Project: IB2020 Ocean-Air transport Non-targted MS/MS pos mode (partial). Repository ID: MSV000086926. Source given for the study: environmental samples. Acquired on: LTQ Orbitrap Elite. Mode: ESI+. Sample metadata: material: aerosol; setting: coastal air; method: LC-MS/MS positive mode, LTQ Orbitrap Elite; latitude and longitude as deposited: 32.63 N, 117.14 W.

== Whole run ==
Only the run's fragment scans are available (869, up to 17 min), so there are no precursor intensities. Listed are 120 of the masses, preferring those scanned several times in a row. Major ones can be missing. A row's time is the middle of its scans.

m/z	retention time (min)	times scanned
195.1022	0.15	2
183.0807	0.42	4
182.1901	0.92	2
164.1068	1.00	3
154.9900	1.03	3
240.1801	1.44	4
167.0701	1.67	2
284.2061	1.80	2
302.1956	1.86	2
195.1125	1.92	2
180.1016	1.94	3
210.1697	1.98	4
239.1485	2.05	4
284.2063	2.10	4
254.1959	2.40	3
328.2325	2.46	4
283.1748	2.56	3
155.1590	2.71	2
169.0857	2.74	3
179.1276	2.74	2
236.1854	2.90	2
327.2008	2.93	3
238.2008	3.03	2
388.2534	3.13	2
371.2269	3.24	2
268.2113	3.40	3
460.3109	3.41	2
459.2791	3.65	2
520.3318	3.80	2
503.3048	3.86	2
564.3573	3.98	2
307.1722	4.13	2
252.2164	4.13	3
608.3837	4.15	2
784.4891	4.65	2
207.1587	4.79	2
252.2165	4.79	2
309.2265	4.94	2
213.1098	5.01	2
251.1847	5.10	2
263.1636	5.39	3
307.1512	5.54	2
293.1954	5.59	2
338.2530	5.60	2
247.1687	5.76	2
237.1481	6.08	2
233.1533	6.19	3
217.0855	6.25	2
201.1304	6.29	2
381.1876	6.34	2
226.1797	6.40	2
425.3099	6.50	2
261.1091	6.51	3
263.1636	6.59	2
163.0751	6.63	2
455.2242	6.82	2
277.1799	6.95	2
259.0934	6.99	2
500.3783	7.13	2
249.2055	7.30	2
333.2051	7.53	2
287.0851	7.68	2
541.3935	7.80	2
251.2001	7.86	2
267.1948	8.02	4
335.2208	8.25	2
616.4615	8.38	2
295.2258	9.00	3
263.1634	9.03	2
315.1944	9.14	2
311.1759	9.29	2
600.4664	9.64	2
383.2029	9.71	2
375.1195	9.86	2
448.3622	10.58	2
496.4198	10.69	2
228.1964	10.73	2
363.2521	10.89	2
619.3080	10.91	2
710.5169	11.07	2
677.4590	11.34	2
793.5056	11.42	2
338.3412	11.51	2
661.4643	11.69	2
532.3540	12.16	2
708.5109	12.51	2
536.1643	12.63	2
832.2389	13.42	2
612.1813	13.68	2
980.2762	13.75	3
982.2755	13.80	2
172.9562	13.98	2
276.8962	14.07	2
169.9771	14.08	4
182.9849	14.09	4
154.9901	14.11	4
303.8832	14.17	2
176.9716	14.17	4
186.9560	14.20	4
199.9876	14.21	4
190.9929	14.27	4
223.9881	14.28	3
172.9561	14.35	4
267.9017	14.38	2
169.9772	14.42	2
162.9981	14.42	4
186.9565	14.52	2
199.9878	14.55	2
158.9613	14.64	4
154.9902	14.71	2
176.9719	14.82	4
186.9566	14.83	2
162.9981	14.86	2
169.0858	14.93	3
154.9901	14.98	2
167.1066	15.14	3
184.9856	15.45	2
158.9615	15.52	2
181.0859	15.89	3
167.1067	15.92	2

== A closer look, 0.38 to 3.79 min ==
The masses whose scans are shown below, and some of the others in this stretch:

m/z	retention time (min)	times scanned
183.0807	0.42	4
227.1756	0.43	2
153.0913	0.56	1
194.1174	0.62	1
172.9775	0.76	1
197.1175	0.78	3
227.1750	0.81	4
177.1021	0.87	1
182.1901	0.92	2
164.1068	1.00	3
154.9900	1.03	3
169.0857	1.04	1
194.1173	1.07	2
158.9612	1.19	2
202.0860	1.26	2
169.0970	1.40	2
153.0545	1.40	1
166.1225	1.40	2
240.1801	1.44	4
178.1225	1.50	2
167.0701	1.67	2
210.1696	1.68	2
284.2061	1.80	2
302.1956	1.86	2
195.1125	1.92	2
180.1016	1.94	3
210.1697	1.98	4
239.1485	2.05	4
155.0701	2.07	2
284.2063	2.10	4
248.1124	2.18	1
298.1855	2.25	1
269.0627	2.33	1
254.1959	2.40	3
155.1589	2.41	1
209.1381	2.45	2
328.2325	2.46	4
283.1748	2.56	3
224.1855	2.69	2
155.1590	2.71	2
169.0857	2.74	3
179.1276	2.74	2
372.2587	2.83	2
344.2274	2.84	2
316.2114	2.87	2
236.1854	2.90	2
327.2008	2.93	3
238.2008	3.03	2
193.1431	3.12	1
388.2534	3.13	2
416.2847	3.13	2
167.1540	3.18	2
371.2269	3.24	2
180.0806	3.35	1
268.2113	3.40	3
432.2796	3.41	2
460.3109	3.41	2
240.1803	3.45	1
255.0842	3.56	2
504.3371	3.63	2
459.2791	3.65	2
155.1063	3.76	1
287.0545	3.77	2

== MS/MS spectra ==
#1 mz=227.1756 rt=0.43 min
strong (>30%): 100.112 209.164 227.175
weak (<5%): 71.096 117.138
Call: C12H23N2O2+; most likely C12H22N2O2 as [M+H]+. No structure assigned.
Candidates for C12H22N2O2 [M+H]+, with the chance of each:
  1,8-diazacyclotetradecane-2,7-dione, O=C1CCCCC(=O)NCCCCCCN1: 0.38
  something else: 0.62
Fragment ions:
  100.112 = C6H14N+
  209.164 = C12H21N2O+ (loss of H2O)
  227.175 = C12H23N2O2+ precursor

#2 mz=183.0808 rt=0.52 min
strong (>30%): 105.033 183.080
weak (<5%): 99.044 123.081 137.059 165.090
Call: Likely Benzophenone, O=C(c1ccccc1)c1ccccc1 (C13H10O, [M+H]+).
Candidates for C13H10O [M+H]+, with the chance of each:
  Benzophenone, O=C(c1ccccc1)c1ccccc1: 0.85
  something else: 0.15
Fragment ions:
  105.033 = C7H5O+ benzoyl
  183.080 = C13H11O+ precursor

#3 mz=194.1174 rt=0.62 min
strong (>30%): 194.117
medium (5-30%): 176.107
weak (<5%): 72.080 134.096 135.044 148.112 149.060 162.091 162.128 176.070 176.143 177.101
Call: C11H16NO2+; most likely C11H15NO2 as [M+H]+. No structure assigned.
Fragment ions:
  72.080 = C4H10N+
  134.096 = C9H12N+ (loss of C2H4O2)
  135.044 = C8H7O2+ (loss of C3H9N)
  148.112 = C10H14N+ (loss of CH2O2)
  149.060 = C9H9O2+ (loss of C2H7N)
  162.091 = C10H12NO+ (loss of CH4O)
  176.107 = C11H14NO+ (loss of H2O)
  194.117 = C11H16NO2+ precursor

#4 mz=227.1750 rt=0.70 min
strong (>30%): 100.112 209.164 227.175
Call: C12H23N2O2+; most likely C12H22N2O2 as [M+H]+. No structure assigned.
Candidates for C12H22N2O2 [M+H]+, with the chance of each:
  1,8-diazacyclotetradecane-2,7-dione, O=C1CCCCC(=O)NCCCCCCN1: 0.38
  something else: 0.62
Fragment ions:
  100.112 = C6H14N+
  209.164 = C12H21N2O+ (loss of H2O)
  227.175 = C12H23N2O2+ precursor

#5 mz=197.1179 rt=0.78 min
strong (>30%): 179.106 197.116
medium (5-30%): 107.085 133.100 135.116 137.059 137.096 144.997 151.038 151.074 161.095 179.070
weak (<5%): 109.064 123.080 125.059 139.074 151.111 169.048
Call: Neutral losses: H2O to 179.106. Low-mass fragments fit 137.096 C9H13O+, 135.116 C10H15+, 123.080 C8H11O+, 109.064 C7H9O+, 107.085 C8H11+. No confident formula. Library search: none.

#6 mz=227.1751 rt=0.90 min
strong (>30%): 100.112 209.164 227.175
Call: C12H23N2O2+; most likely C12H22N2O2 as [M+H]+. No structure assigned.
Candidates for C12H22N2O2 [M+H]+, with the chance of each:
  1,8-diazacyclotetradecane-2,7-dione, O=C1CCCCC(=O)NCCCCCCN1: 0.38
  something else: 0.62
Fragment ions:
  100.112 = C6H14N+
  209.164 = C12H21N2O+ (loss of H2O)
  227.175 = C12H23N2O2+ precursor

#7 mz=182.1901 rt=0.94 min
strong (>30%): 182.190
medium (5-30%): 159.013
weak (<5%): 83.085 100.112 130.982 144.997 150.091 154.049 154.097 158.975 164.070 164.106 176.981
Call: Best ion formula, uncertain: C12H24N+.

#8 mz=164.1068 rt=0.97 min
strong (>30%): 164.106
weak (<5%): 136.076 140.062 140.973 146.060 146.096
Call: C10H14NO+; most likely C10H13NO as [M+H]+. No structure assigned.

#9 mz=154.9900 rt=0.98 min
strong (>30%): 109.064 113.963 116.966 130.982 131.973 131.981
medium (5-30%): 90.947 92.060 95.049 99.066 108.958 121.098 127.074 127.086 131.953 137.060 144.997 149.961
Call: Reads as inorganic or metal-containing ion.

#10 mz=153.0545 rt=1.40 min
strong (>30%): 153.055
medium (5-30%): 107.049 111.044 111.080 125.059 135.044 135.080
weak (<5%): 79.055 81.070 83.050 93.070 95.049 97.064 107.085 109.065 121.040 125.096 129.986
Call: The ion is C8H9O3+.
Fragment ions:
  79.055 = C6H7+ (loss of C2H2O3)
  81.070 = C6H9+ (loss of C2O3)
  83.050 = C5H7O+ (loss of C3H2O2)
  95.049 = C6H7O+ (loss of C2H2O2)
  97.064 = C6H9O+ (loss of C2O2)
  107.049 = C7H7O+ (loss of CH2O2)
  109.065 = C7H9O+ (loss of CO2)
  111.044 = C6H7O2+ (loss of C2H2O)
  125.059 = C7H9O2+ (loss of CO)
  135.044 = C8H7O2+ (loss of H2O)
  153.055 = C8H9O3+ precursor

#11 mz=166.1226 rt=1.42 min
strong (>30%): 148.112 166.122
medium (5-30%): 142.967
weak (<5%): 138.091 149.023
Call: The ion is C10H16NO+.
Fragment ions:
  148.112 = C10H14N+ (loss of H2O)
  166.122 = C10H16NO+ precursor

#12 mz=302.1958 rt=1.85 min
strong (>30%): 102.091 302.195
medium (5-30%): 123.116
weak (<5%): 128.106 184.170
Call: C15H28NO5+; most likely C15H27NO5 as [M+H]+. No structure assigned.
Candidates for C15H27NO5 [M+H]+, with the chance of each:
  CC1(C)CC(OC(=O)CCC(=O)O)CC(C)(C)N1CCO: 0.62
  CC1(C)CC(O)CC(C)(C)N1CCOC(=O)CCC(=O)O: 0.05
  CCON1C(C)(C)CC(OC(=O)CCC(=O)O)CC1(C)C: 0.04
  CC(O)N1C(C)(C)CC(OC(=O)CCC(=O)O)CC1(C)C: 0.03
  something else: 0.26
Fragment ions:
  102.091 = C5H12NO+
  123.116 = C9H15+
  302.195 = C15H28NO5+ precursor

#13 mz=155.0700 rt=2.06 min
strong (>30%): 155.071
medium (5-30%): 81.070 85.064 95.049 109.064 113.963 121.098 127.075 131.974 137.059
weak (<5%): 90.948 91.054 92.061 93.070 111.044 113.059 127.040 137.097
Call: The ion is C8H11O3+.
Fragment ions:
  81.070 = C6H9+ (loss of C2H2O3)
  85.064 = C5H9O+ (loss of C3H2O2)
  91.054 = C7H7+ (loss of CH2O2 + H2O)
  93.070 = C7H9+ (loss of CH2O3)
  95.049 = C6H7O+ (loss of C2H4O2)
  109.064 = C7H9O+ (loss of CH2O2)
  111.044 = C6H7O2+ (loss of C2H4O)
  113.059 = C6H9O2+ (loss of C2H2O)
  127.040 = C6H7O3+ (loss of C2H4)
  127.075 = C7H11O2+ (loss of CO)
  137.059 = C8H9O2+ (loss of H2O)
  155.071 = C8H11O3+ precursor

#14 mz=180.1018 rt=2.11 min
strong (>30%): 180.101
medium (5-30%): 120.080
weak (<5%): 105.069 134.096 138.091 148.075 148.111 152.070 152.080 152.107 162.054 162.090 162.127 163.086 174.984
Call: The ion is C10H14NO2+.
Fragment ions:
  105.069 = C8H9+ (loss of C2H5NO2)
  120.080 = C8H10N+ (loss of C2H4O2)
  134.096 = C9H12N+ (loss of CH2O2)
  138.091 = C8H12NO+ (loss of C2H2O)
  148.075 = C9H10NO+ (loss of CH4O)
  152.070 = C8H10NO2+ (loss of C2H4)
  152.107 = C9H14NO+ (loss of CO)
  162.090 = C10H12NO+ (loss of H2O)
  180.101 = C10H14NO2+ precursor

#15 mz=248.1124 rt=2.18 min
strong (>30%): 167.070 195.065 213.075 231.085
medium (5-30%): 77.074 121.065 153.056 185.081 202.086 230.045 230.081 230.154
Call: C10H18NO6+; most likely C10H14O6 as [M+NH4]+. No structure assigned.
Fragment ions:
  121.065 = C8H9O+
  167.070 = C9H11O3+
  185.081 = C9H13O4+ (loss of CH5NO2)
  195.065 = C10H11O4+ (loss of 2 H2O + NH3)
  213.075 = C10H13O5+ (loss of H2O + NH3)
  231.085 = C10H15O6+ (loss of NH3)

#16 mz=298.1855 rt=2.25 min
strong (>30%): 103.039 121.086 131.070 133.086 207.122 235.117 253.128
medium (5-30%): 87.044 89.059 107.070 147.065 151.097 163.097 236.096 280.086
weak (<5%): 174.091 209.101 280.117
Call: C12H28NO7+; most likely C12H24O7 as [M+NH4]+. No structure assigned.
Candidates for C12H24O7 [M+NH4]+, with the chance of each:
  CCOC(=O)COCCOCCOCCOCCO: 0.48
  something else: 0.52
Fragment ions:
  87.044 = C4H7O2+
  89.059 = C4H9O2+
  103.039 = C4H7O3+
  107.070 = C4H11O3+
  121.086 = C5H13O3+
  131.070 = C6H11O3+
  133.086 = C6H13O3+
  147.065 = C6H11O4+
  151.097 = C6H15O4+
  207.122 = C9H19O5+ (loss of C3H9NO2)
  235.117 = C10H19O6+
  253.128 = C10H21O7+ (loss of C2H7N)

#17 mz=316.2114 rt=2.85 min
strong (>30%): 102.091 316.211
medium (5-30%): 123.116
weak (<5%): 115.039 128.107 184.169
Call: C16H30NO5+; most likely C16H29NO5 as [M+H]+. No structure assigned.
Candidates for C16H29NO5 [M+H]+, with the chance of each:
  COC(=O)CCC(=O)OCCN1C(C)(C)CC(O)CC1(C)C: 0.09
  CC1(C)CC(OC(=O)CCCC(=O)O)CC(C)(C)N1CCO (in silico): 0.03
  COC(=O)CCC(=O)OC1CC(C)(C)N(CCO)C(C)(C)C1 (in silico): 0.03
  something else: 0.85
Fragment ions:
  102.091 = C5H12NO+
  123.116 = C9H15+
  128.107 = C7H14NO+
  316.211 = C16H30NO5+ precursor

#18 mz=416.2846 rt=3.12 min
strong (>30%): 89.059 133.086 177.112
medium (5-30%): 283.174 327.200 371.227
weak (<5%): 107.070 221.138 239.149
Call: C18H42NO9+; most likely C18H38O9 as [M+NH4]+. No structure assigned.
Candidates for C18H38O9 [M+NH4]+, with the chance of each:
  3,6,9,12,15,18,21,24-octaoxahexacosan-1-ol, CCOCCOCCOCCOCCOCCOCCOCCOCCO: 0.41
  something else: 0.59
Fragment ions:
  89.059 = C4H9O2+
  107.070 = C4H11O3+
  133.086 = C6H13O3+
  177.112 = C8H17O4+
  283.174 = C12H27O7+
  327.200 = C14H31O8+ (loss of C4H11NO)
  371.227 = C16H35O9+ (loss of C2H7N)

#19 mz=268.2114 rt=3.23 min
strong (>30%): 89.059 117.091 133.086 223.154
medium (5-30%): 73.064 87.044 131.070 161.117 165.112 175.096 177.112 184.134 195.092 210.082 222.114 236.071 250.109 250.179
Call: C12H30NO5+; most likely C12H26O5 as [M+NH4]+. No structure assigned. Class: Organooxygen compounds.
Candidates for C12H26O5 [M+NH4]+, with the chance of each:
  3,6,9,12,15-Pentaoxaheptadecane, CCOCCOCCOCCOCCOCC: 0.10
  something else: 0.90
Fragment ions:
  73.064 = C4H9O+
  87.044 = C4H7O2+
  89.059 = C4H9O2+
  117.091 = C6H13O2+
  131.070 = C6H11O3+
  133.086 = C6H13O3+
  165.112 = C7H17O4+
  223.154 = C10H23O5+ (loss of C2H7N)

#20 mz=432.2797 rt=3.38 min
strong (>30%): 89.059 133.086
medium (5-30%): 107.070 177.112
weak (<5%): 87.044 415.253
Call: Likely Nonaethylene glycol, OCCOCCOCCOCCOCCOCCOCCOCCOCCO (C18H38O10, [M+NH4]+).
Candidates for C18H38O10 [M+NH4]+, with the chance of each:
  Nonaethylene glycol, OCCOCCOCCOCCOCCOCCOCCOCCOCCO: 0.88
  something else: 0.12
Fragment ions:
  87.044 = C4H7O2+
  89.059 = C4H9O2+ (piece *CCOCCO)
  107.070 = C4H11O3+ (piece *OCCOCCO)
  133.086 = C6H13O3+ (piece *CCOCCOCCO)
  177.112 = C8H17O4+ (piece *CCOCCOCCOCCO)
  415.253 = C18H39O10+ (loss of NH3)

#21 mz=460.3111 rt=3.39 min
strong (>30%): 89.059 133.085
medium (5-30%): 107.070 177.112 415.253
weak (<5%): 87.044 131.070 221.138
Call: Tentatively PEG-10EO, CCOCCOCCOCCOCCOCCOCCOCCOCCOCCO (C20H42O10, [M+NH4]+).
Candidates for C20H42O10 [M+NH4]+, with the chance of each:
  PEG-10EO, CCOCCOCCOCCOCCOCCOCCOCCOCCOCCO: 0.54
  something else: 0.46
Fragment ions:
  89.059 = C4H9O2+
  107.070 = C4H11O3+
  133.085 = C6H13O3+
  177.112 = C8H17O4+
  415.253 = C18H39O10+ (loss of C2H7N)

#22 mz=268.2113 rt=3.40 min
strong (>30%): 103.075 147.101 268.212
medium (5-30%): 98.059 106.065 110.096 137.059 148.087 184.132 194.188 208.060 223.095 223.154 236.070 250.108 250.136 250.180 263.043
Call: C12H30NO5+; most likely C12H26O5 as [M+NH4]+. No structure assigned. Class: Organooxygen compounds. A better scan would help confirm this.
Fragment ions:
  103.075 = C5H11O2+
  147.101 = C7H15O3+
  184.132 = C10H18NO2+
  223.154 = C10H23O5+ (loss of C2H7N)
  268.212 = C12H30NO5+ precursor

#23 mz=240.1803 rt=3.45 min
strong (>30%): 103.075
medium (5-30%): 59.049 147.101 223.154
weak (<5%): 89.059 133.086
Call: [M+NH4]+ of C10H22O5: Tetraglyme, COCCOCCOCCOCCOC. Class: Organooxygen compounds.
Candidates for C10H22O5 [M+NH4]+, with the chance of each:
  Tetraglyme, COCCOCCOCCOCCOC: 0.98
  something else: 0.02
Fragment ions:
  59.049 = C3H7O+
  103.075 = C5H11O2+ (piece *CCOCCOC)
  147.101 = C7H15O3+ (piece *CCOCCOCCOC)
  223.154 = C10H23O5+ (loss of NH3)

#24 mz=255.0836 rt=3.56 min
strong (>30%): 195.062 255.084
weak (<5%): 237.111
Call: C10H16NaO6+; most likely C10H16O6 as [M+Na]+. No structure assigned.
Candidates for C10H16O6 [M+Na]+, with the chance of each:
  4-acetyloxyoctanedioic acid, CC(=O)OC(CCCC(=O)O)CCC(=O)O: 0.09
  3-(2-acetyloxypropan-2-yl)pentanedioic acid, CC(=O)OC(C)(C)C(CC(=O)O)CC(=O)O: 0.04
  something else: 0.87
Fragment ions:
  195.062 = C8H12NaO4+ (loss of C2H4O2)
  255.084 = C10H16NaO6+ precursor

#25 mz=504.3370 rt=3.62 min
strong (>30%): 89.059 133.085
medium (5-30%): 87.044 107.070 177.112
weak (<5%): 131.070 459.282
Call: Tentatively CCOCCOCCOCCOCCOCCOCCOCCOCCOCCOCCO (C22H46O11, [M+NH4]+).
Candidates for C22H46O11 [M+NH4]+, with the chance of each:
  CCOCCOCCOCCOCCOCCOCCOCCOCCOCCOCCO: 0.64
  OCCOCCOCCOCCOCCCCOCCOCCOCCOCCOCCO: 0.03
  something else: 0.33
Fragment ions:
  87.044 = C4H7O2+
  89.059 = C4H9O2+
  107.070 = C4H11O3+
  131.070 = C6H11O3+
  133.085 = C6H13O3+
  177.112 = C8H17O4+

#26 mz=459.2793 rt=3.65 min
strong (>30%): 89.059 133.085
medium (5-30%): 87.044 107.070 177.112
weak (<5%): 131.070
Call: Likely decaethylene glycol, OCCOCCOCCOCCOCCOCCOCCOCCOCCOCCO (C20H42O11, [M+H]+).
Candidates for C20H42O11 [M+H]+, with the chance of each:
  decaethylene glycol, OCCOCCOCCOCCOCCOCCOCCOCCOCCOCCO: 0.70
  something else: 0.30
Fragment ions:
  87.044 = C4H7O2+
  89.059 = C4H9O2+ (piece *CCOCCO)
  107.070 = C4H11O3+ (piece *OCCOCCO)
  133.085 = C6H13O3+ (piece *CCOCCOCCO)
  177.112 = C8H17O4+ (piece *CCOCCOCCOCCO)

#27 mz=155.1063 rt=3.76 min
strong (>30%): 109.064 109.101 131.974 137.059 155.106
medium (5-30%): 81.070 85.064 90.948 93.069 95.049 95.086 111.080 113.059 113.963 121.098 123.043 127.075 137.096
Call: The ion is C9H15O2+.
Fragment ions:
  81.070 = C6H9+ (loss of C3H6O2)
  85.064 = C5H9O+ (loss of C4H6O)
  93.069 = C7H9+ (loss of C2H6O2)
  95.049 = C6H7O+ (loss of C3H8O)
  95.086 = C7H11+ (loss of C2H4O2)
  109.064 = C7H9O+ (loss of C2H6O)
  109.101 = C8H13+ (loss of CH2O2)
  111.080 = C7H11O+ (loss of C2H4O)
  113.059 = C6H9O2+ (loss of C3H6)
  127.075 = C7H11O2+ (loss of C2H4)
  137.096 = C9H13O+ (loss of H2O)
  155.106 = C9H15O2+ precursor

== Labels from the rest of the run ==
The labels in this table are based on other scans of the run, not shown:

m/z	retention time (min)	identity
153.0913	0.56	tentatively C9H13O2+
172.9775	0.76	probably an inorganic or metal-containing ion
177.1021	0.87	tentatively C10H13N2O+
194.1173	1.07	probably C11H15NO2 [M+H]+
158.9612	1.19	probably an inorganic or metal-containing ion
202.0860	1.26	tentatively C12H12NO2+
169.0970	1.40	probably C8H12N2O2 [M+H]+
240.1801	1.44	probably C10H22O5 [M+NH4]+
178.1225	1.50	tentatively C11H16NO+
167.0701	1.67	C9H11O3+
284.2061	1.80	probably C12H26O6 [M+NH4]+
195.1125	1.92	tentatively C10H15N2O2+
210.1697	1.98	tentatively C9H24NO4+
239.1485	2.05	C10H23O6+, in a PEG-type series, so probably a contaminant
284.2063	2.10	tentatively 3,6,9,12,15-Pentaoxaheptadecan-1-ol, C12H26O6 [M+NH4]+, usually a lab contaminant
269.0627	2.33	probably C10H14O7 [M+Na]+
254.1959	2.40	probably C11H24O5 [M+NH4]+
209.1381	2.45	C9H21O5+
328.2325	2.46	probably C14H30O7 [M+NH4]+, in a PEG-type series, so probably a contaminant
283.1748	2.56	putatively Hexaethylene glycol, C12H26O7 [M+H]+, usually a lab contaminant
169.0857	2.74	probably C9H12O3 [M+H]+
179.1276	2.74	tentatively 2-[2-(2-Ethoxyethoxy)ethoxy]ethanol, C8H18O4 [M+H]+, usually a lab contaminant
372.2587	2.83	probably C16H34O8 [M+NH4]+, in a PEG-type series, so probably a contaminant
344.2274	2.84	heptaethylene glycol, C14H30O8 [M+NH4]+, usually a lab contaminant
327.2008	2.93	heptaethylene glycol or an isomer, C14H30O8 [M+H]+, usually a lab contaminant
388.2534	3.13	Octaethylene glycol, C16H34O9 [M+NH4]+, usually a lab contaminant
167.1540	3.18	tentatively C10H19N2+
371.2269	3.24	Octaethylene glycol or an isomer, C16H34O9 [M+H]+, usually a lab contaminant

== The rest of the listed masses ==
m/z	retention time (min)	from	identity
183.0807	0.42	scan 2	likely Benzophenone, C13H10O [M+H]+, usually a lab contaminant
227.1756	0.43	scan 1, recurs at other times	probably C12H22N2O2 [M+H]+ (perhaps background, or a peak's tail)
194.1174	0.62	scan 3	probably C11H15NO2 [M+H]+
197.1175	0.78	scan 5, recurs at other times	no label (perhaps background, or a peak's tail)
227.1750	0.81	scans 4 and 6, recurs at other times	probably C12H22N2O2 [M+H]+ (perhaps background, or a peak's tail)
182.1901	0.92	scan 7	tentatively C12H24N+
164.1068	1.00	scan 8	probably C10H13NO [M+H]+
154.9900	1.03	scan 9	probably an inorganic or metal-containing ion
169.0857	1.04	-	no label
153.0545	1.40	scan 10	C8H9O3+
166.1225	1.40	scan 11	C10H16NO+
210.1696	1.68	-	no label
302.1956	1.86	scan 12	probably C15H27NO5 [M+H]+
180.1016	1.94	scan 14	C10H14NO2+
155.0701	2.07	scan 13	C8H11O3+
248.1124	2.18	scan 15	probably C10H14O6 [M+NH4]+
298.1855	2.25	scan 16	probably C12H24O7 [M+NH4]+
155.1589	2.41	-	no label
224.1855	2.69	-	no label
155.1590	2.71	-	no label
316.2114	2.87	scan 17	probably C16H29NO5 [M+H]+
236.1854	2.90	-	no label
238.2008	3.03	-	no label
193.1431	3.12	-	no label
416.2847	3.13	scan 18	probably C18H38O9 [M+NH4]+, in a PEG-type series, so probably a contaminant
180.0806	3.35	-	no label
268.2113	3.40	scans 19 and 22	probably C12H26O5 [M+NH4]+
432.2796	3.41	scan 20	likely Nonaethylene glycol, C18H38O10 [M+NH4]+, usually a lab contaminant
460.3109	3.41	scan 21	tentatively PEG-10EO, C20H42O10 [M+NH4]+, usually a lab contaminant
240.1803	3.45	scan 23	Tetraglyme, C10H22O5 [M+NH4]+, usually a lab contaminant
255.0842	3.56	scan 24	probably C10H16O6 [M+Na]+
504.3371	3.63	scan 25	tentatively CCOCCOCCOCCOCCOCCOCCOCCOCCOCCOCCO, C22H46O11 [M+NH4]+, usually a lab contaminant
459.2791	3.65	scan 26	likely decaethylene glycol, C20H42O11 [M+H]+, usually a lab contaminant
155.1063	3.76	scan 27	C9H15O2+
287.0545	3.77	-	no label